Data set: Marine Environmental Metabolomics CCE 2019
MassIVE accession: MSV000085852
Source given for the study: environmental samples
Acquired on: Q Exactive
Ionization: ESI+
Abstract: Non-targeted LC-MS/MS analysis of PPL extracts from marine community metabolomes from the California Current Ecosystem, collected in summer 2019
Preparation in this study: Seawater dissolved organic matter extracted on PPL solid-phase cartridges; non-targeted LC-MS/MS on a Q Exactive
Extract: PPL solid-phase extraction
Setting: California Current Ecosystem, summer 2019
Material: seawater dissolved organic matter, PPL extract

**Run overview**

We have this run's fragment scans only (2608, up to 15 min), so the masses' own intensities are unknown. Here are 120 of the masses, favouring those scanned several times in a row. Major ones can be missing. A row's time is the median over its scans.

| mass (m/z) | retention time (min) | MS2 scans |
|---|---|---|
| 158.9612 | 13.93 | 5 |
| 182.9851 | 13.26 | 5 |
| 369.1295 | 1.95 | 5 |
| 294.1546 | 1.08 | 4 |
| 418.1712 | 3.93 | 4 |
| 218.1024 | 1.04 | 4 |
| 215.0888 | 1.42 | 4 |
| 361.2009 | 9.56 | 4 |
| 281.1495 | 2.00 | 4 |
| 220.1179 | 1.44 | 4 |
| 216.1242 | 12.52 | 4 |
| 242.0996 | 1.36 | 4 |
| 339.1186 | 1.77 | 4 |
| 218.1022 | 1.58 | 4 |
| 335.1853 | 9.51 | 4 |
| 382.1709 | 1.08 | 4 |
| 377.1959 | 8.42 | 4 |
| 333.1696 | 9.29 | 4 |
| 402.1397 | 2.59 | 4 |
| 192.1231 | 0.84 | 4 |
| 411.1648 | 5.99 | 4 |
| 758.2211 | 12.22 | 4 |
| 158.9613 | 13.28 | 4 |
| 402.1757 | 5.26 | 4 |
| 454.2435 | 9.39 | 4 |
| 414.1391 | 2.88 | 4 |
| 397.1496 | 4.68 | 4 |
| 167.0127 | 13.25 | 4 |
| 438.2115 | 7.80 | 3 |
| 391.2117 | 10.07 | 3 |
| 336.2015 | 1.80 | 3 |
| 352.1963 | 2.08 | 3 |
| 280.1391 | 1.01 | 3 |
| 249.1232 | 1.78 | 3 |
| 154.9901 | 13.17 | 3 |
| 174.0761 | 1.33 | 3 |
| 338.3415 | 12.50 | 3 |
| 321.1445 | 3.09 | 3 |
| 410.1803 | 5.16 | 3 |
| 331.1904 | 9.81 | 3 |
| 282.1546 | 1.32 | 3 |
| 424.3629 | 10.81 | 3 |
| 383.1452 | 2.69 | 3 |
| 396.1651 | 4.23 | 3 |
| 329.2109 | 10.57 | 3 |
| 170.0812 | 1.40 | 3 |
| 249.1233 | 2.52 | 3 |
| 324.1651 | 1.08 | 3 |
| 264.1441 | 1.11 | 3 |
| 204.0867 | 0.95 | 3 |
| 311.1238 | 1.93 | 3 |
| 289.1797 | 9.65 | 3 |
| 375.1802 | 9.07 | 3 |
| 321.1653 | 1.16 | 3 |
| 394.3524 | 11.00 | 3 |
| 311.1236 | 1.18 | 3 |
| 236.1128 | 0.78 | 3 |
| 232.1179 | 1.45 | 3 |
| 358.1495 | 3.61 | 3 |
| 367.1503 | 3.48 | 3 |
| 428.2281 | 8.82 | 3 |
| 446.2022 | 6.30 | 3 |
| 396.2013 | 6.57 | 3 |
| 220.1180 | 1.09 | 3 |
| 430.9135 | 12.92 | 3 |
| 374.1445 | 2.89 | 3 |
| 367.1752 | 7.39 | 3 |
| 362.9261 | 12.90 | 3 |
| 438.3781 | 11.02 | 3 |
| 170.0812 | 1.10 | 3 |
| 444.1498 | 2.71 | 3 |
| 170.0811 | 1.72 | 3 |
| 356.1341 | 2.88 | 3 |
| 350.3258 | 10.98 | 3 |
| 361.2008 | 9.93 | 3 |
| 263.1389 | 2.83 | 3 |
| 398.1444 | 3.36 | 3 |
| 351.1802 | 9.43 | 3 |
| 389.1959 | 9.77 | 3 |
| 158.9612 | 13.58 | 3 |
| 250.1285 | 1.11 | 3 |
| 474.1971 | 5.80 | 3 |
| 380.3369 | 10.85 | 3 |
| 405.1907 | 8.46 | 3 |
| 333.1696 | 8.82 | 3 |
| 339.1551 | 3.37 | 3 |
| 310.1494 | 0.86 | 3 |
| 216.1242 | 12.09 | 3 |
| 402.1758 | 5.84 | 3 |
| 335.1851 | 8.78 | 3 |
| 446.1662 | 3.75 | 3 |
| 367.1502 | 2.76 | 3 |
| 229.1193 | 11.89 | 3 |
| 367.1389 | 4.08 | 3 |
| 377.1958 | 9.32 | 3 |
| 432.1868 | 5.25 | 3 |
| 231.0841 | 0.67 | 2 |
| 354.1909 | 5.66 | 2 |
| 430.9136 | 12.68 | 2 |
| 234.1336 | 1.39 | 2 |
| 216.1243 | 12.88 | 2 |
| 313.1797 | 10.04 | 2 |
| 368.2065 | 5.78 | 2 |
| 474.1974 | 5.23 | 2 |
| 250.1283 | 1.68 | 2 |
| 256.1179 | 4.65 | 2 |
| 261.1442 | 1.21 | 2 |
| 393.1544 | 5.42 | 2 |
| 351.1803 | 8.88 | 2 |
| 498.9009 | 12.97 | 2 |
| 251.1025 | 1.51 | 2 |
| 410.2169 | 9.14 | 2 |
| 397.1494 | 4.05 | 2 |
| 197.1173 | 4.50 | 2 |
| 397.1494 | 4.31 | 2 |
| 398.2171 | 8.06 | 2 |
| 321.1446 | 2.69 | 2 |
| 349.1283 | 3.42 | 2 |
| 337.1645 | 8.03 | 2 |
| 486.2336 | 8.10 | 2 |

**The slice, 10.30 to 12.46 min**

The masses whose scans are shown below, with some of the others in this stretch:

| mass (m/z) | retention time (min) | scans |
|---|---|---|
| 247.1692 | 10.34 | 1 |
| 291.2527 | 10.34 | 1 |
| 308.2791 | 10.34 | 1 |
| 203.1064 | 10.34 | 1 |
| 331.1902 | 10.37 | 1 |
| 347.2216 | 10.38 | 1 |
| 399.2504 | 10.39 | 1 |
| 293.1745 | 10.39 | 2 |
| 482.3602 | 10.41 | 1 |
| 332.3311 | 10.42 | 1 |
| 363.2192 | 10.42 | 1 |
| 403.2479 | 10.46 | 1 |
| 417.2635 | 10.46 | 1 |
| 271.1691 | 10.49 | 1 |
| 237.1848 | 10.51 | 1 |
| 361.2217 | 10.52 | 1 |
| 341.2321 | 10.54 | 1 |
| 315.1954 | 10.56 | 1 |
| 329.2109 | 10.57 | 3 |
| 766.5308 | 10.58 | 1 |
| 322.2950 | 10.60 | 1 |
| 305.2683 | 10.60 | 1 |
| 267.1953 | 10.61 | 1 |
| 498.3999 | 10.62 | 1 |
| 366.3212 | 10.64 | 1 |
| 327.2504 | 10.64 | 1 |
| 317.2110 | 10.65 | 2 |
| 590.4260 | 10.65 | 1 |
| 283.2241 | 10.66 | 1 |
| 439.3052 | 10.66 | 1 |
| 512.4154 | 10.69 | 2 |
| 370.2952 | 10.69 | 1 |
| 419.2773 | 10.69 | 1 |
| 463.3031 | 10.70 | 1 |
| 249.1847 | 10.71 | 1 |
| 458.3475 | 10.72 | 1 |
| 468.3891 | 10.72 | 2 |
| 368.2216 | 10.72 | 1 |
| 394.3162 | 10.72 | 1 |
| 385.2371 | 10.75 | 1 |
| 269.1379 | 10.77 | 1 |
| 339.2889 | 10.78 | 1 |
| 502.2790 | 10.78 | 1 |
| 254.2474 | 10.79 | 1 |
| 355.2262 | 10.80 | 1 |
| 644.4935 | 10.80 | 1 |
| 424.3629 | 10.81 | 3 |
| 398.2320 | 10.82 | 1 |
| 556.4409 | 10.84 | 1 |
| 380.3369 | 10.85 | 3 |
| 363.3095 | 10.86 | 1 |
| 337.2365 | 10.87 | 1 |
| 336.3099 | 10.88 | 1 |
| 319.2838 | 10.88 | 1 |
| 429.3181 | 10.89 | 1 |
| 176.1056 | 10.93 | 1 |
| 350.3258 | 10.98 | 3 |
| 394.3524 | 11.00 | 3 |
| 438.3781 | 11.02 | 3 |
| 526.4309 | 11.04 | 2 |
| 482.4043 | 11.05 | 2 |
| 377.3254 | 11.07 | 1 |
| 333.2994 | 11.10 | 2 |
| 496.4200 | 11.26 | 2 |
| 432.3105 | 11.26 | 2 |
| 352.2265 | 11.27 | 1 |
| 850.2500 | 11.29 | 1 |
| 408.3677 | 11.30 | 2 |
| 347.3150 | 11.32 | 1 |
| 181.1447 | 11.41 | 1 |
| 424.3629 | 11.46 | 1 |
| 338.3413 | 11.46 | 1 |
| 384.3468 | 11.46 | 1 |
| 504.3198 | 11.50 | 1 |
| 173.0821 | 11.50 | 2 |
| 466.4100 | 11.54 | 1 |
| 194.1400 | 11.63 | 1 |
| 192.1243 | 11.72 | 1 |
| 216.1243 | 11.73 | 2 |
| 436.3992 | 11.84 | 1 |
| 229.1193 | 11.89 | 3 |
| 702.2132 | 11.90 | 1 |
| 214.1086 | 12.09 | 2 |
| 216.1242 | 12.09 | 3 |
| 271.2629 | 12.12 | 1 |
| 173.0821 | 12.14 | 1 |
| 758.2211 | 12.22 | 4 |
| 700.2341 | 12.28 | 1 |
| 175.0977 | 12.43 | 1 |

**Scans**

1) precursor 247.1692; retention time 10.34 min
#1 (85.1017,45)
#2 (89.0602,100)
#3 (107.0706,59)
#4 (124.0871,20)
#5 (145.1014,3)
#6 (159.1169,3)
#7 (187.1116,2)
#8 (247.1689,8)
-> The ion is C16H23O2+. Possibly formed in the source.
Assigned peaks:
  m/z 85.1017 C6H13+
  m/z 247.1689 C16H23O2+ (precursor)

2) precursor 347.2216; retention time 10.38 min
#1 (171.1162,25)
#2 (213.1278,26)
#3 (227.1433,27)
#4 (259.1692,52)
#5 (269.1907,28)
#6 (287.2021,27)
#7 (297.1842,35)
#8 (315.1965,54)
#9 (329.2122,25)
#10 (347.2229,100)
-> The ion is C21H31O4+.
Assigned peaks:
  m/z 213.1278 C15H17O+
  m/z 227.1433 C16H19O+
  m/z 259.1692 C17H23O2+
  m/z 269.1907 C19H25O+
  m/z 287.2021 C19H27O2+
  m/z 315.1965 C20H27O3+
  m/z 329.2122 C21H29O3+
  m/z 347.2229 C21H31O4+ (precursor)

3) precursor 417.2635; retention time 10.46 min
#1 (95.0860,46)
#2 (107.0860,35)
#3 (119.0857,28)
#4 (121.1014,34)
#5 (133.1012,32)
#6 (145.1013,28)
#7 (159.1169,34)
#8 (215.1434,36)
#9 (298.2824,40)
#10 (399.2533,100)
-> The ion is C25H37O5+.
Assigned peaks:
  m/z 95.0860 C7H11+
  m/z 107.0860 C8H11+
  m/z 119.0857 C9H11+
  m/z 121.1014 C9H13+
  m/z 133.1012 C10H13+
  m/z 145.1013 C11H13+
  m/z 159.1169 C12H15+
  m/z 215.1434 C15H19O+
  m/z 399.2533 C25H35O4+

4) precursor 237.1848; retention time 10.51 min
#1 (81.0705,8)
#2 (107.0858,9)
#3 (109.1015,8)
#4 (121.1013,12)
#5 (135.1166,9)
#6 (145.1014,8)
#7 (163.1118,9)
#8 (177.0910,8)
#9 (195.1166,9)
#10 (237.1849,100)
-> The ion is C15H25O2+.
Assigned peaks:
  m/z 81.0705 C6H9+
  m/z 107.0858 C8H11+
  m/z 109.1015 C8H13+
  m/z 121.1013 C9H13+
  m/z 135.1166 C10H15+
  m/z 163.1118 C11H15O+
  m/z 237.1849 C15H25O2+ (precursor)

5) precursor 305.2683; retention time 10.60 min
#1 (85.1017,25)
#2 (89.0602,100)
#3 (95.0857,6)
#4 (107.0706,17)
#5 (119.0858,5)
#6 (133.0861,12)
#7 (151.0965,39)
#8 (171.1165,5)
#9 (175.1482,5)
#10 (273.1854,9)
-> Tentatively 2-[2-(2-undecoxyethoxy)ethoxy]ethanol, CCCCCCCCCCCOCCOCCOCCO or a related isomer (C17H36O4, [M+H]+).
Assigned peaks:
  m/z 85.1017 C6H13+
  m/z 95.0857 C7H11+
  m/z 107.0706 C4H11O3+
  m/z 119.0858 C9H11+
  m/z 151.0965 C6H15O4+

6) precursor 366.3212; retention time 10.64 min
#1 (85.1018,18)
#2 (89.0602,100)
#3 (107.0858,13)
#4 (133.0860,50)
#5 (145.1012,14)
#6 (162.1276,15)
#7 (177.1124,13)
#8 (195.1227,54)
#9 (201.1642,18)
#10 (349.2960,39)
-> Tentatively 2-[2-[2-(2-undecoxyethoxy)ethoxy]ethoxy]ethanol, CCCCCCCCCCCOCCOCCOCCOCCO or a related isomer (C19H40O5, [M+NH4]+). Likely class: Organooxygen compounds.
Possible structures for C19H40O5 [M+NH4]+ (probability):
  2-[2-[2-(2-undecoxyethoxy)ethoxy]ethoxy]ethanol, CCCCCCCCCCCOCCOCCOCCOCCO 27%
  something else 73%
Assigned peaks:
  m/z 85.1018 C6H13+
  m/z 107.0858 C8H11+
  m/z 145.1012 C11H13+
  m/z 162.1276 C11H16N+
  m/z 195.1227 C8H19O5+
  m/z 201.1642 C15H21+
  m/z 349.2960 C19H41O5+

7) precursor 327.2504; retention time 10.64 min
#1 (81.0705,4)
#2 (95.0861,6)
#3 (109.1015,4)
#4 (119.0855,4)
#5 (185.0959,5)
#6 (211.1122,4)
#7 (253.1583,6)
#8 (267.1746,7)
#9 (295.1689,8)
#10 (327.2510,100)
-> Elutes with scan 5, and the two masses fit one molecule, C17H36O4, as [M+H]+ there and [M+Na]+ here. So this ion is probably C17H36NaO4+.

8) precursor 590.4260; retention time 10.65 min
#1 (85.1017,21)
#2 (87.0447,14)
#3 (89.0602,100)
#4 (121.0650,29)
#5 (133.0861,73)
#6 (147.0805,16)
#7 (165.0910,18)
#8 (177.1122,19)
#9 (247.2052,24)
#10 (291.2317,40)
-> Tentatively CCCCCCCCCc1ccc(OCCOCCOCCOCCOCCOCCOCCOCCO)cc1 or a related isomer (C31H56O9, [M+NH4]+).
Possible structures for C31H56O9 [M+NH4]+ (probability):
  CCCCCCCCCc1ccc(OCCOCCOCCOCCOCCOCCOCCOCCO)cc1 30%
  CCCCCCC(C)(C)c1ccc(OCCOCCOCCOCCOCCOCCOCCOCCO)cc1 20%
  something else 50%
Assigned peaks:
  m/z 85.1017 C6H13+
  m/z 87.0447 C4H7O2+
  m/z 121.0650 C8H9O+
  m/z 147.0805 C10H11O+
  m/z 165.0910 C10H13O2+
  m/z 291.2317 C19H31O2+

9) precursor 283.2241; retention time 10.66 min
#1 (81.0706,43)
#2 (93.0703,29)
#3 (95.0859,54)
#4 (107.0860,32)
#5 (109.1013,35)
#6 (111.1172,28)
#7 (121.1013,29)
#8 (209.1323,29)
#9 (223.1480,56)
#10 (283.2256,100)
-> Ion formula probably C17H31O3+.
Assigned peaks:
  m/z 81.0706 C6H9+
  m/z 93.0703 C7H9+
  m/z 95.0859 C7H11+
  m/z 107.0860 C8H11+
  m/z 109.1013 C8H13+
  m/z 111.1172 C8H15+
  m/z 121.1013 C9H13+
  m/z 283.2256 C17H31O3+ (precursor)

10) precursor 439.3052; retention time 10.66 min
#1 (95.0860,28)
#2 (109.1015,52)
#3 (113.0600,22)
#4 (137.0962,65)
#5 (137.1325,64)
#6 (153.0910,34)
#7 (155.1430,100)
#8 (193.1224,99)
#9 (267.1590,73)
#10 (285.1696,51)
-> The ion is C25H43O6+.
Assigned peaks:
  m/z 95.0860 C7H11+
  m/z 109.1015 C8H13+
  m/z 113.0600 C6H9O2+
  m/z 137.0962 C9H13O+
  m/z 137.1325 C10H17+
  m/z 153.0910 C9H13O2+
  m/z 155.1430 C10H19O+
  m/z 193.1224 C12H17O2+
  m/z 267.1590 C15H23O4+
  m/z 285.1696 C15H25O5+

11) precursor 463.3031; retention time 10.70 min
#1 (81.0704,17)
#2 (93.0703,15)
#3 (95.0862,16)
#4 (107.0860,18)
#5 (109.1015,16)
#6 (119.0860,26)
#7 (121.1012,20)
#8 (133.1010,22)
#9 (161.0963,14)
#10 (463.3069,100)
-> Likely formula C25H44O6 ([M+Na]+, ion C25H44NaO6+). Another ion of the same compound would help confirm this.
Assigned peaks:
  m/z 81.0704 C6H9+
  m/z 93.0703 C7H9+
  m/z 95.0862 C7H11+
  m/z 107.0860 C8H11+
  m/z 109.1015 C8H13+
  m/z 119.0860 C9H11+
  m/z 121.1012 C9H13+
  m/z 133.1010 C10H13+
  m/z 161.0963 C11H13O+
  m/z 463.3069 C25H44NaO6+ (precursor)

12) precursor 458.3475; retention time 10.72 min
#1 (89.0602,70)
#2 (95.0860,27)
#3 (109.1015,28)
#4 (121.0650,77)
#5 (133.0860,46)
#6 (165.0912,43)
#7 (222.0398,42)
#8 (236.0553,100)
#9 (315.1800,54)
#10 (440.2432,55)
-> Elutes with scan 11, and together they fit one molecule, C25H44O6, as [M+Na]+ there and [M+NH4]+ here. The ion is then C25H48NO6+.
Assigned peaks:
  m/z 95.0860 C7H11+
  m/z 109.1015 C8H13+
  m/z 121.0650 C8H9O+
  m/z 165.0912 C10H13O2+
  m/z 315.1800 C16H27O6+

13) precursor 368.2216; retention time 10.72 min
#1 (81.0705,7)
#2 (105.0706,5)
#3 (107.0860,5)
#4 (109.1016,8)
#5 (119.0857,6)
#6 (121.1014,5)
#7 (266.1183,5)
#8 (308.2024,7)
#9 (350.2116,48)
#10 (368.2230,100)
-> The ion is C23H30NO3+.
Assigned peaks:
  m/z 81.0705 C6H9+
  m/z 105.0706 C8H9+
  m/z 107.0860 C8H11+
  m/z 109.1016 C8H13+
  m/z 119.0857 C9H11+
  m/z 121.1014 C9H13+
  m/z 266.1183 C17H16NO2+
  m/z 308.2024 C21H26NO+
  m/z 350.2116 C23H28NO2+
  m/z 368.2230 C23H30NO3+ (precursor)

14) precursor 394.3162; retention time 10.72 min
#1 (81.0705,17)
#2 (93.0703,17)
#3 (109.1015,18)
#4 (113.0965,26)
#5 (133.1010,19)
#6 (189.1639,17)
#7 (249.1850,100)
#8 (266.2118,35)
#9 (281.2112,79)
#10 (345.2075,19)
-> Likely formula C20H40O6 ([M+NH4]+, ion C20H44NO6+). A better scan would help confirm this.
Assigned peaks:
  m/z 81.0705 C6H9+
  m/z 93.0703 C7H9+
  m/z 109.1015 C8H13+
  m/z 113.0965 C7H13O+
  m/z 133.1010 C10H13+
  m/z 189.1639 C14H21+
  m/z 281.2112 C17H29O3+

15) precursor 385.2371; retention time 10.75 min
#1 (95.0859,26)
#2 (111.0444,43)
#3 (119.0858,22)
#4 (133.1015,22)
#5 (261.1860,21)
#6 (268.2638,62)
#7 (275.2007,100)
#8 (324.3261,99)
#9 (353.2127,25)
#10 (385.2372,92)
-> Precursor loses CH4O to 353.2127. By mass alone: 133.1015 C10H13+, 119.0858 C9H11+, 111.0444 C6H7O2+, 95.0859 C7H11+.

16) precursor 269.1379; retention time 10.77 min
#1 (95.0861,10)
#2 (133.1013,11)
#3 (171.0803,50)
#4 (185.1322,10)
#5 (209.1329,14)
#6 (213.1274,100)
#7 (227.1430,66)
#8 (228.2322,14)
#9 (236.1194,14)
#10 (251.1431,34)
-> Ion formula probably C14H21O5+. Another ion of the same compound would help confirm this.

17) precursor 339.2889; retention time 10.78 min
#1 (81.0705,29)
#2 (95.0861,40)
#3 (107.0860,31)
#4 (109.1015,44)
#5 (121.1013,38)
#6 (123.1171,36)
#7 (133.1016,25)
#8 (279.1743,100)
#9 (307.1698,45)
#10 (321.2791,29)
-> The ion is C21H39O3+.
Assigned peaks:
  m/z 81.0705 C6H9+
  m/z 95.0861 C7H11+
  m/z 107.0860 C8H11+
  m/z 109.1015 C8H13+
  m/z 121.1013 C9H13+
  m/z 123.1171 C9H15+
  m/z 133.1016 C10H13+
  m/z 321.2791 C21H37O2+

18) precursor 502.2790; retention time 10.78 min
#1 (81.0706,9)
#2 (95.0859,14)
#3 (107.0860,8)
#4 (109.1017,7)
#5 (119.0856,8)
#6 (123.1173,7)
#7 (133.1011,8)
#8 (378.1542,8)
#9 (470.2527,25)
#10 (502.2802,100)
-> Likely formula C28H39NO7 ([M+H]+, ion C28H40NO7+).
Assigned peaks:
  m/z 81.0706 C6H9+
  m/z 95.0859 C7H11+
  m/z 107.0860 C8H11+
  m/z 109.1017 C8H13+
  m/z 119.0856 C9H11+
  m/z 123.1173 C9H15+
  m/z 133.1011 C10H13+
  m/z 502.2802 C28H40NO7+ (precursor)

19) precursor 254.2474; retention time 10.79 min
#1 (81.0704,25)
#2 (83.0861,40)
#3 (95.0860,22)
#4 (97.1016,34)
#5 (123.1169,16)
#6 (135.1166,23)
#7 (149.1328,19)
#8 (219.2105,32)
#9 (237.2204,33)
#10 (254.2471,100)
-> Likely formula C16H31NO ([M+H]+, ion C16H32NO+). Likely class: Fatty Acyls.
Assigned peaks:
  m/z 81.0704 C6H9+
  m/z 83.0861 C6H11+
  m/z 95.0860 C7H11+
  m/z 97.1016 C7H13+
  m/z 123.1169 C9H15+
  m/z 135.1166 C10H15+
  m/z 219.2105 C16H27+
  m/z 254.2471 C16H32NO+ (precursor)

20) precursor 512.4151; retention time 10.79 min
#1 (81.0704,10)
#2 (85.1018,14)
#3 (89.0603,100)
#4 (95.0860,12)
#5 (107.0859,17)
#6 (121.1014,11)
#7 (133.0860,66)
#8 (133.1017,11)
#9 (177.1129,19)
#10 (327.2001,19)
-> Ion formula probably C26H58NO8+.
Possible structures for C26H54O8 [M+NH4]+ (probability):
  Dodecylheptaglycol, CCCCCCCCCCCCOCCOCCOCCOCCOCCOCCOCCO 38%
  something else 62%
Assigned peaks:
  m/z 81.0704 C6H9+
  m/z 85.1018 C6H13+
  m/z 89.0603 C4H9O2+
  m/z 95.0860 C7H11+
  m/z 107.0859 C8H11+
  m/z 121.1014 C9H13+
  m/z 133.0860 C6H13O3+
  m/z 133.1017 C10H13+
  m/z 177.1129 C8H17O4+

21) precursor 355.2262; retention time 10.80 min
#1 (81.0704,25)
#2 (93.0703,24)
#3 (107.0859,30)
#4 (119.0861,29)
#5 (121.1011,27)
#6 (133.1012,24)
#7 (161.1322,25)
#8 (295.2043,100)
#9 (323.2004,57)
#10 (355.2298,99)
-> Ion formula probably C23H31O3+.
Possible structures (probability):
  CC(=O)OC1CCC2(C)C(=CCC3C4=CC=C(C(C)=O)C4(C)CCC32)C1 as [M+H]+ 13%
  CC(=O)OC1CCC2(C)C(CCC3C4CC=C(C(C)=O)C4(C)CC(=O)C32)C1 as [M+H-H2O]+ 9%
  3-Acetoxypregn-16-en-12,20-dione, CC(=O)OC1CCC2(C)C(CCC3C4CC=C(C(C)=O)C4(C)C(=O)CC32)C1 as [M+H-H2O]+ 6%
  something else 72%
Assigned peaks:
  m/z 81.0704 C6H9+
  m/z 93.0703 C7H9+
  m/z 107.0859 C8H11+
  m/z 119.0861 C9H11+
  m/z 121.1011 C9H13+
  m/z 133.1012 C10H13+
  m/z 161.1322 C12H17+
  m/z 323.2004 C22H27O2+
  m/z 355.2298 C23H31O3+ (precursor)

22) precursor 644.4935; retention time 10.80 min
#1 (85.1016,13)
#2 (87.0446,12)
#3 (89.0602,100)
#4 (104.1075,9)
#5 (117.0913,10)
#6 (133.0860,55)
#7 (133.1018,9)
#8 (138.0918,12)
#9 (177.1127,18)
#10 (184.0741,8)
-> Likely formula C32H66O11 ([M+NH4]+, ion C32H70NO11+). Likely class: Organooxygen compounds.
Possible structures for C32H66O11 [M+NH4]+ (probability):
  CCCCCCCCCCCCOCCOCCOCCOCCOCCOCCOCCOCCOCCOCCO 60%
  CC(C)CC(C)CC(CC(C)C)OCCOCCOCCOCCOCCOCCOCCOCCOCCOCCO 3%
  something else 37%
Assigned peaks:
  m/z 85.1016 C6H13+
  m/z 87.0446 C4H7O2+
  m/z 89.0602 C4H9O2+
  m/z 117.0913 C6H13O2+
  m/z 133.0860 C6H13O3+
  m/z 133.1018 C10H13+
  m/z 177.1127 C8H17O4+

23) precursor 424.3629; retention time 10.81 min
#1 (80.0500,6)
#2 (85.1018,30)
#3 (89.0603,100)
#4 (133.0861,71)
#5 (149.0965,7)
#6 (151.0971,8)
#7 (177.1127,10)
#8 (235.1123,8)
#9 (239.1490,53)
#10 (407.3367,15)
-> [M+NH4]+ of C22H46O6; probably Laureth-5, CCCCCCCCCCCCOCCOCCOCCOCCOCCO or a near isomer. Likely class: Organooxygen compounds.
Assigned peaks:
  m/z 85.1018 C6H13+
  m/z 149.0965 C10H13O+
  m/z 151.0971 C6H15O4+
  m/z 239.1490 C10H23O6+
  m/z 407.3367 C22H47O6+

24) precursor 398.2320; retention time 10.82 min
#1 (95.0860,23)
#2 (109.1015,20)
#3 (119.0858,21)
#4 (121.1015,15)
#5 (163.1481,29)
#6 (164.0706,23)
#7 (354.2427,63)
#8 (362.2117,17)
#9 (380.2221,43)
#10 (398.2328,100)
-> The ion is C24H32NO4+.
Assigned peaks:
  m/z 95.0860 C7H11+
  m/z 109.1015 C8H13+
  m/z 119.0858 C9H11+
  m/z 121.1015 C9H13+
  m/z 163.1481 C12H19+
  m/z 164.0706 C9H10NO2+
  m/z 354.2427 C23H32NO2+
  m/z 362.2117 C24H28NO2+
  m/z 380.2221 C24H30NO3+
  m/z 398.2328 C24H32NO4+ (precursor)

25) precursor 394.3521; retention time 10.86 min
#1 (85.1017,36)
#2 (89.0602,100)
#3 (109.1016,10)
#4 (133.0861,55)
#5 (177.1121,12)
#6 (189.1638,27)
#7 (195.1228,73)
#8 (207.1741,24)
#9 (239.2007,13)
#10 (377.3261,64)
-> Likely formula C21H44O5 ([M+NH4]+, ion C21H48NO5+). Likely class: Organooxygen compounds. A better scan would help confirm this.
Possible structures for C21H44O5 [M+NH4]+ (probability):
  2-[2-[2-(2-tridecoxyethoxy)ethoxy]ethoxy]ethanol, CCCCCCCCCCCCCOCCOCCOCCOCCO 19%
  something else 81%
Assigned peaks:
  m/z 85.1017 C6H13+
  m/z 109.1016 C8H13+
  m/z 189.1638 C14H21+
  m/z 195.1228 C8H19O5+
  m/z 207.1741 C14H23O+
  m/z 377.3261 C21H45O5+

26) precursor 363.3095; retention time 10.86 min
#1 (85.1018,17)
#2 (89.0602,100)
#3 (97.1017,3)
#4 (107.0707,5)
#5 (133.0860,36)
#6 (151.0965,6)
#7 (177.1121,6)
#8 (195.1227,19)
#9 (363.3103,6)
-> Tentatively 3,6,9,12-Tetraoxatetracosan-1-ol, CCCCCCCCCCCCOCCOCCOCCOCCO or a related isomer (C20H42O5, [M+H]+).
Possible structures for C20H42O5 [M+H]+ (probability):
  3,6,9,12-Tetraoxatetracosan-1-ol, CCCCCCCCCCCCOCCOCCOCCOCCO 30%
  2-[2-[2-[2-(3-methylundecoxy)ethoxy]ethoxy]ethoxy]ethanol, CCCCCCCCC(C)CCOCCOCCOCCOCCO 3%
  something else 67%
Assigned peaks:
  m/z 85.1018 C6H13+
  m/z 107.0707 C4H11O3+
  m/z 151.0965 C6H15O4+
  m/z 195.1227 C8H19O5+
  m/z 363.3103 C20H43O5+ (precursor)

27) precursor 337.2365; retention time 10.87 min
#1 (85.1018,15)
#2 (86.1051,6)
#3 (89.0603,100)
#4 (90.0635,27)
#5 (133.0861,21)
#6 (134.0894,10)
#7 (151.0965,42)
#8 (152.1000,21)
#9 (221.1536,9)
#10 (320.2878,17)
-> Likely formula C20H32O4 ([M+H]+, ion C20H33O4+).
Assigned peaks:
  m/z 85.1018 C6H13+
  m/z 151.0965 C6H15O4+
  m/z 221.1536 C14H21O2+

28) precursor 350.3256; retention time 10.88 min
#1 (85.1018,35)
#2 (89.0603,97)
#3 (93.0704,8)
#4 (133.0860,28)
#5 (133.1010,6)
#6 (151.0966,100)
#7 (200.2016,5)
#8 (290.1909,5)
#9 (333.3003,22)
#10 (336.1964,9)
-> Tentatively 2-[2-(2-tridecoxyethoxy)ethoxy]ethanol, CCCCCCCCCCCCCOCCOCCOCCO or a related isomer (C19H40O4, [M+NH4]+). Likely class: Organooxygen compounds.
Assigned peaks:
  m/z 85.1018 C6H13+
  m/z 93.0704 C7H9+
  m/z 133.1010 C10H13+
  m/z 151.0966 C6H15O4+
  m/z 333.3003 C19H41O4+

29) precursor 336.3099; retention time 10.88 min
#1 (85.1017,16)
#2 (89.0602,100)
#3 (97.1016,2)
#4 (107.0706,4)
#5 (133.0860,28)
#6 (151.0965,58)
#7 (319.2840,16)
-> [M+NH4]+ of C18H38O4; probably Triethylene Glycol Monododecyl Ether, CCCCCCCCCCCCOCCOCCOCCO or a near isomer. Likely class: Organooxygen compounds.
Assigned peaks:
  m/z 85.1017 C6H13+
  m/z 107.0706 C4H11O3+
  m/z 151.0965 C6H15O4+
  m/z 319.2840 C18H39O4+

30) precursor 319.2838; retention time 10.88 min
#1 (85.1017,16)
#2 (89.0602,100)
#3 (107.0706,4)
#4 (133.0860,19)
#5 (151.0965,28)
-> Elutes with scan 29, and together they fit one molecule, C18H38O4, as [M+NH4]+ there and [M+H]+ here. Putatively Triethylene Glycol Monododecyl Ether (C18H38O4, [M+H]+): CCCCCCCCCCCCOCCOCCOCCO Chain isomers are possible.
Assigned peaks:
  m/z 85.1017 C6H13+
  m/z 107.0706 C4H11O3+
  m/z 151.0965 C6H15O4+

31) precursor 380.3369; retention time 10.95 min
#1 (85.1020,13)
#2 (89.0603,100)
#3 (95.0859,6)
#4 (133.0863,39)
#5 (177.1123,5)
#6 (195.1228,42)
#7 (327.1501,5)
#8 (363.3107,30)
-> Elutes with scan 26, and the two masses fit one molecule, C20H42O5, as [M+H]+ there and [M+NH4]+ here. [M+NH4]+ of C20H42O5; probably 3,6,9,12-Tetraoxatetracosan-1-ol, CCCCCCCCCCCCOCCOCCOCCOCCO or a near isomer.
Assigned peaks:
  m/z 85.1020 C6H13+
  m/z 95.0859 C7H11+
  m/z 195.1228 C8H19O5+
  m/z 363.3107 C20H43O5+

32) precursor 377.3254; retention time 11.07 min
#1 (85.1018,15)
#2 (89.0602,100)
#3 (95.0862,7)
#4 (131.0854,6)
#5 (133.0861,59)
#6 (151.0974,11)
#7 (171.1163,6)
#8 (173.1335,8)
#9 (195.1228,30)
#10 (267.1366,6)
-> This mass peaks at the same time as that of scan 25, and the two masses fit one molecule, C21H44O5, as [M+NH4]+ there and [M+H]+ here. Tentatively 2-[2-[2-(2-tridecoxyethoxy)ethoxy]ethoxy]ethanol, CCCCCCCCCCCCCOCCOCCOCCOCCO or a related isomer (C21H44O5, [M+H]+). Likely class: Organooxygen compounds.
Assigned peaks:
  m/z 85.1018 C6H13+
  m/z 95.0862 C7H11+
  m/z 131.0854 C10H11+
  m/z 151.0974 C6H15O4+
  m/z 173.1335 C13H17+
  m/z 195.1228 C8H19O5+

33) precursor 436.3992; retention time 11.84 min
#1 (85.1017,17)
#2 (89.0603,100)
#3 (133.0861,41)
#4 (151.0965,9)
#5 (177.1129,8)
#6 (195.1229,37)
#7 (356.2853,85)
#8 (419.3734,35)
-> Likely formula C24H50O5 ([M+NH4]+, ion C24H54NO5+). Likely class: Organooxygen compounds.
Possible structures for C24H50O5 [M+NH4]+ (probability):
  2-[2-[2-(2-hexadecoxyethoxy)ethoxy]ethoxy]ethanol, CCCCCCCCCCCCCCCCOCCOCCOCCOCCO 45%
  something else 55%
Assigned peaks:
  m/z 85.1017 C6H13+
  m/z 151.0965 C6H15O4+
  m/z 195.1229 C8H19O5+
  m/z 419.3734 C24H51O5+

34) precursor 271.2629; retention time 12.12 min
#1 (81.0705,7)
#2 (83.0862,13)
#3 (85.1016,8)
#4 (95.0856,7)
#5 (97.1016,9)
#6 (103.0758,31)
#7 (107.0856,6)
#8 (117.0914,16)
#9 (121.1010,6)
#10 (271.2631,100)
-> Likely formula C17H34O2 ([M+H]+, ion C17H35O2+).
Assigned peaks:
  m/z 81.0705 C6H9+
  m/z 83.0862 C6H11+
  m/z 85.1016 C6H13+
  m/z 95.0856 C7H11+
  m/z 97.1016 C7H13+
  m/z 103.0758 C5H11O2+
  m/z 107.0856 C8H11+
  m/z 117.0914 C6H13O2+
  m/z 121.1010 C9H13+
  m/z 271.2631 C17H35O2+ (precursor)

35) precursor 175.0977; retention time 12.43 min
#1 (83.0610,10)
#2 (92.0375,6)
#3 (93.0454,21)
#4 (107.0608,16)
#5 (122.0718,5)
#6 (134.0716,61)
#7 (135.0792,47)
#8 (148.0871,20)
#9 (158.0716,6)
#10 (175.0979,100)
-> The ion is C9H11N4+.
Assigned peaks:
  m/z 83.0610 C4H7N2+
  m/z 93.0454 C5H5N2+
  m/z 107.0608 C6H7N2+
  m/z 122.0718 C6H8N3+
  m/z 134.0716 C7H8N3+
  m/z 135.0792 C7H9N3+•
  m/z 148.0871 C8H10N3+
  m/z 158.0716 C9H8N3+
  m/z 175.0979 C9H11N4+ (precursor)

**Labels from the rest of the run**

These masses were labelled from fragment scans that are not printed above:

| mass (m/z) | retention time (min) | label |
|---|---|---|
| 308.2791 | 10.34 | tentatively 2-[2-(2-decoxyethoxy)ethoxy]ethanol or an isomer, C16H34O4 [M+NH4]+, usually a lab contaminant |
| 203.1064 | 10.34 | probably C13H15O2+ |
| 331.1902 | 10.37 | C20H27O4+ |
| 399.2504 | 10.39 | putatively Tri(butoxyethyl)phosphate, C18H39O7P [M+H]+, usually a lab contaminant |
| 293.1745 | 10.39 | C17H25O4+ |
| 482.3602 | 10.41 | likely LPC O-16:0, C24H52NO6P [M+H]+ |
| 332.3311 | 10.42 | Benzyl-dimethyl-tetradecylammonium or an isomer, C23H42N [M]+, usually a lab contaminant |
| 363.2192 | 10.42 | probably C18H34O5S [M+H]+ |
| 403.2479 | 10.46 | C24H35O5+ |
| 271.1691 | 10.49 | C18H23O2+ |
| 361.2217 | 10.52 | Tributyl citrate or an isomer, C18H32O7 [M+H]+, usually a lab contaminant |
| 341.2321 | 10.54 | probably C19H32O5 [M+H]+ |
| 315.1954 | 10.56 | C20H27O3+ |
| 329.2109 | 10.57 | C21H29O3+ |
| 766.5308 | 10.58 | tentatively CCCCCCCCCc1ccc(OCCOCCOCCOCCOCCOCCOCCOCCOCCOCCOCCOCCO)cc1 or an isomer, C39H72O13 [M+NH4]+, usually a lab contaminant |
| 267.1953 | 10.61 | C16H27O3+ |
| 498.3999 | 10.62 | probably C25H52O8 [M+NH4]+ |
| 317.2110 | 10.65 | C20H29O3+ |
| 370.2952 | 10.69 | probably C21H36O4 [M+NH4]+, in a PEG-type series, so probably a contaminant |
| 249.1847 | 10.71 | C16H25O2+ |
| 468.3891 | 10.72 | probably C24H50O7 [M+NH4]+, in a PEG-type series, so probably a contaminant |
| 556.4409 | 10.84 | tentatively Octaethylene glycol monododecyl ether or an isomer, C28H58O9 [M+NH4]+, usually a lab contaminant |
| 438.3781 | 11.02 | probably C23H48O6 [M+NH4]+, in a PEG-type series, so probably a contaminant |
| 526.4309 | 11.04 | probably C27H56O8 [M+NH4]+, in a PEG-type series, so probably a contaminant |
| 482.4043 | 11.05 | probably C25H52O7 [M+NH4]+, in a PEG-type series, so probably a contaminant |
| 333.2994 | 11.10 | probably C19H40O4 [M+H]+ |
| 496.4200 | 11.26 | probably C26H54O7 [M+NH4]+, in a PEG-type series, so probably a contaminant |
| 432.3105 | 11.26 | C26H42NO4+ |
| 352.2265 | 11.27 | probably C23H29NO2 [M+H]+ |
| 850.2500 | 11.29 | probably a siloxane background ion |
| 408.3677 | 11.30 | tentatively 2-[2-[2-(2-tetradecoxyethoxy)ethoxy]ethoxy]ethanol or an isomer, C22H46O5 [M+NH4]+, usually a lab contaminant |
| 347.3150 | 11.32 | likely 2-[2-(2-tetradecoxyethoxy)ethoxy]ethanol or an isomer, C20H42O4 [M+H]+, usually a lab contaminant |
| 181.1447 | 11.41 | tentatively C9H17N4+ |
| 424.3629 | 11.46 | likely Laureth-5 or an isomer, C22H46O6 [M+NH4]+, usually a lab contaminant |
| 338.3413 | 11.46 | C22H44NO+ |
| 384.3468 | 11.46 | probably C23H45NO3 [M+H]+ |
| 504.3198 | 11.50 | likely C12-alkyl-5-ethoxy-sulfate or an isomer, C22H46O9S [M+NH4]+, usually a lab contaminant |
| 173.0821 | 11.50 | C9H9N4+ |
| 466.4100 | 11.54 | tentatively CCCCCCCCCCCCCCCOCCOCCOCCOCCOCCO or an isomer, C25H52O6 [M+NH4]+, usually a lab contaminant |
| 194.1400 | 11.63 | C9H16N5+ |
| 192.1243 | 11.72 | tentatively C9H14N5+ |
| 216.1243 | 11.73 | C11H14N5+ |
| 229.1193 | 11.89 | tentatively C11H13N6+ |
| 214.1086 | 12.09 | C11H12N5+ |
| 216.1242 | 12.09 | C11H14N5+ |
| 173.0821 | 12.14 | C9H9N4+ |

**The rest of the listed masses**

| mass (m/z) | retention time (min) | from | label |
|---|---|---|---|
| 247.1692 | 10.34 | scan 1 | C16H23O2+ |
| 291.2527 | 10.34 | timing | probably [M+H]+ of the molecule that gives 308.2791 (tentatively 2-[2-(2-decoxyethoxy)ethoxy]ethanol or an isomer), usually a lab contaminant |
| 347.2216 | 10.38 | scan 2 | C21H31O4+ |
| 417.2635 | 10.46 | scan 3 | C25H37O5+ |
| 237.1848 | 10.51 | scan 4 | C15H25O2+ |
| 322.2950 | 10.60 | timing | probably [M+NH4]+ of the molecule that gives 305.2683 (tentatively 2-[2-(2-undecoxyethoxy)ethoxy]ethanol or an isomer), usually a lab contaminant |
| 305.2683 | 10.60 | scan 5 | tentatively 2-[2-(2-undecoxyethoxy)ethoxy]ethanol or an isomer, C17H36O4 [M+H]+, usually a lab contaminant |
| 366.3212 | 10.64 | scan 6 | tentatively 2-[2-[2-(2-undecoxyethoxy)ethoxy]ethoxy]ethanol or an isomer, C19H40O5 [M+NH4]+, usually a lab contaminant |
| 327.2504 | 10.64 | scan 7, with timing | probably [M+Na]+ of the molecule that gives 305.2683 (tentatively 2-[2-(2-undecoxyethoxy)ethoxy]ethanol or an isomer), usually a lab contaminant |
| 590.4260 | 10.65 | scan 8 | tentatively CCCCCCCCCc1ccc(OCCOCCOCCOCCOCCOCCOCCOCCO)cc1 or an isomer, C31H56O9 [M+NH4]+, usually a lab contaminant |
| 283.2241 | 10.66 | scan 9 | tentatively C17H31O3+ |
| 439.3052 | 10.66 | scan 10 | C25H43O6+ |
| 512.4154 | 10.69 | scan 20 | tentatively C26H58NO8+, in a PEG-type series, so probably a contaminant |
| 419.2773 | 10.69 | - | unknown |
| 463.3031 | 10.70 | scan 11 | probably C25H44O6 [M+Na]+ |
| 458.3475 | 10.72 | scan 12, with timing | probably [M+NH4]+ of the molecule that gives 463.3031 (C25H44O6) |
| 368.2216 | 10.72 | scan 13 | C23H30NO3+ |
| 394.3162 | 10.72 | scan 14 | probably C20H40O6 [M+NH4]+ |
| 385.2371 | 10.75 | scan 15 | unknown |
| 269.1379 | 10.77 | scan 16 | tentatively C14H21O5+ |
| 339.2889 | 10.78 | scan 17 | C21H39O3+ |
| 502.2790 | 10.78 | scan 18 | probably C28H39NO7 [M+H]+ |
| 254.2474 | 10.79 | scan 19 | probably C16H31NO [M+H]+ |
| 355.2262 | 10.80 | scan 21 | tentatively C23H31O3+ |
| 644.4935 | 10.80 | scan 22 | probably C32H66O11 [M+NH4]+, in a PEG-type series, so probably a contaminant |
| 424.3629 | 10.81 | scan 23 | likely Laureth-5 or an isomer, C22H46O6 [M+NH4]+, usually a lab contaminant |
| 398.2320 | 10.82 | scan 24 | C24H32NO4+ |
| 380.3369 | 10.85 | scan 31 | likely 3,6,9,12-Tetraoxatetracosan-1-ol or an isomer, C20H42O5 [M+NH4]+, usually a lab contaminant |
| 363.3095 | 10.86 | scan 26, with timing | probably [M+H]+ of the molecule that gives 380.3369 (likely 3,6,9,12-Tetraoxatetracosan-1-ol or an isomer), usually a lab contaminant |
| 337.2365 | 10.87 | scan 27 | probably C20H32O4 [M+H]+ |
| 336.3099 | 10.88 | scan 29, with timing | probably [M+NH4]+ of the molecule that gives 319.2838 (putatively Triethylene Glycol Monododecyl Ether or an isomer), usually a lab contaminant |
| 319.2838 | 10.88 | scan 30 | putatively Triethylene Glycol Monododecyl Ether or an isomer, C18H38O4 [M+H]+, usually a lab contaminant |
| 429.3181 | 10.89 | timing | probably [M+Na]+ of the molecule that gives 424.3629 (likely Laureth-5 or an isomer), usually a lab contaminant |
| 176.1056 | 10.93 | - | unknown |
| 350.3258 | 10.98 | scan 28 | tentatively 2-[2-(2-tridecoxyethoxy)ethoxy]ethanol or an isomer, C19H40O4 [M+NH4]+, usually a lab contaminant |
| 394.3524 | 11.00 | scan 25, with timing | probably [M+NH4]+ of the molecule that gives 377.3254 (C21H44O5), usually a lab contaminant |
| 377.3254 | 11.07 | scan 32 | tentatively 2-[2-[2-(2-tridecoxyethoxy)ethoxy]ethoxy]ethanol or an isomer, C21H44O5 [M+H]+, usually a lab contaminant |
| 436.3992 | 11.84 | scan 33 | probably C24H50O5 [M+NH4]+ |
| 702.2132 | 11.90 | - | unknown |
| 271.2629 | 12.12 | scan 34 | probably C17H34O2 [M+H]+ |
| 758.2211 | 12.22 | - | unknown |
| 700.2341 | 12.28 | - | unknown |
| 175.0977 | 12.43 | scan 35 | C9H11N4+ |

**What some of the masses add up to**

- At 10.34 min, 2 masses probably come from one molecule, tentatively 2-[2-(2-decoxyethoxy)ethoxy]ethanol or an isomer (C16H34O4), usually a lab contaminant: 308.2791 [M+NH4]+ and 291.2527 [M+H]+.
- At 10.60 min, 3 masses probably come from one molecule, tentatively 2-[2-(2-undecoxyethoxy)ethoxy]ethanol or an isomer (C17H36O4), usually a lab contaminant: 305.2683 [M+H]+, 327.2504 [M+Na]+ and 322.2950 [M+NH4]+.
- At 10.70 min, 2 masses probably come from one molecule, C25H44O6: 463.3031 [M+Na]+ and 458.3475 [M+NH4]+.
- At 10.81 min, 2 masses probably come from one molecule, likely Laureth-5 or an isomer (C22H46O6), usually a lab contaminant: 424.3629 [M+NH4]+ and 429.3181 [M+Na]+.
- At 10.85 min, 2 masses probably come from one molecule, likely 3,6,9,12-Tetraoxatetracosan-1-ol or an isomer (C20H42O5), usually a lab contaminant: 380.3369 [M+NH4]+ and 363.3095 [M+H]+.
- At 10.88 min, 2 masses probably come from one molecule, putatively Triethylene Glycol Monododecyl Ether or an isomer (C18H38O4), usually a lab contaminant: 319.2838 [M+H]+ and 336.3099 [M+NH4]+.
- At 11.07 min, 2 masses probably come from one molecule, tentatively 2-[2-[2-(2-tridecoxyethoxy)ethoxy]ethoxy]ethanol or an isomer (C21H44O5), usually a lab contaminant: 377.3254 [M+H]+ and 394.3524 [M+NH4]+.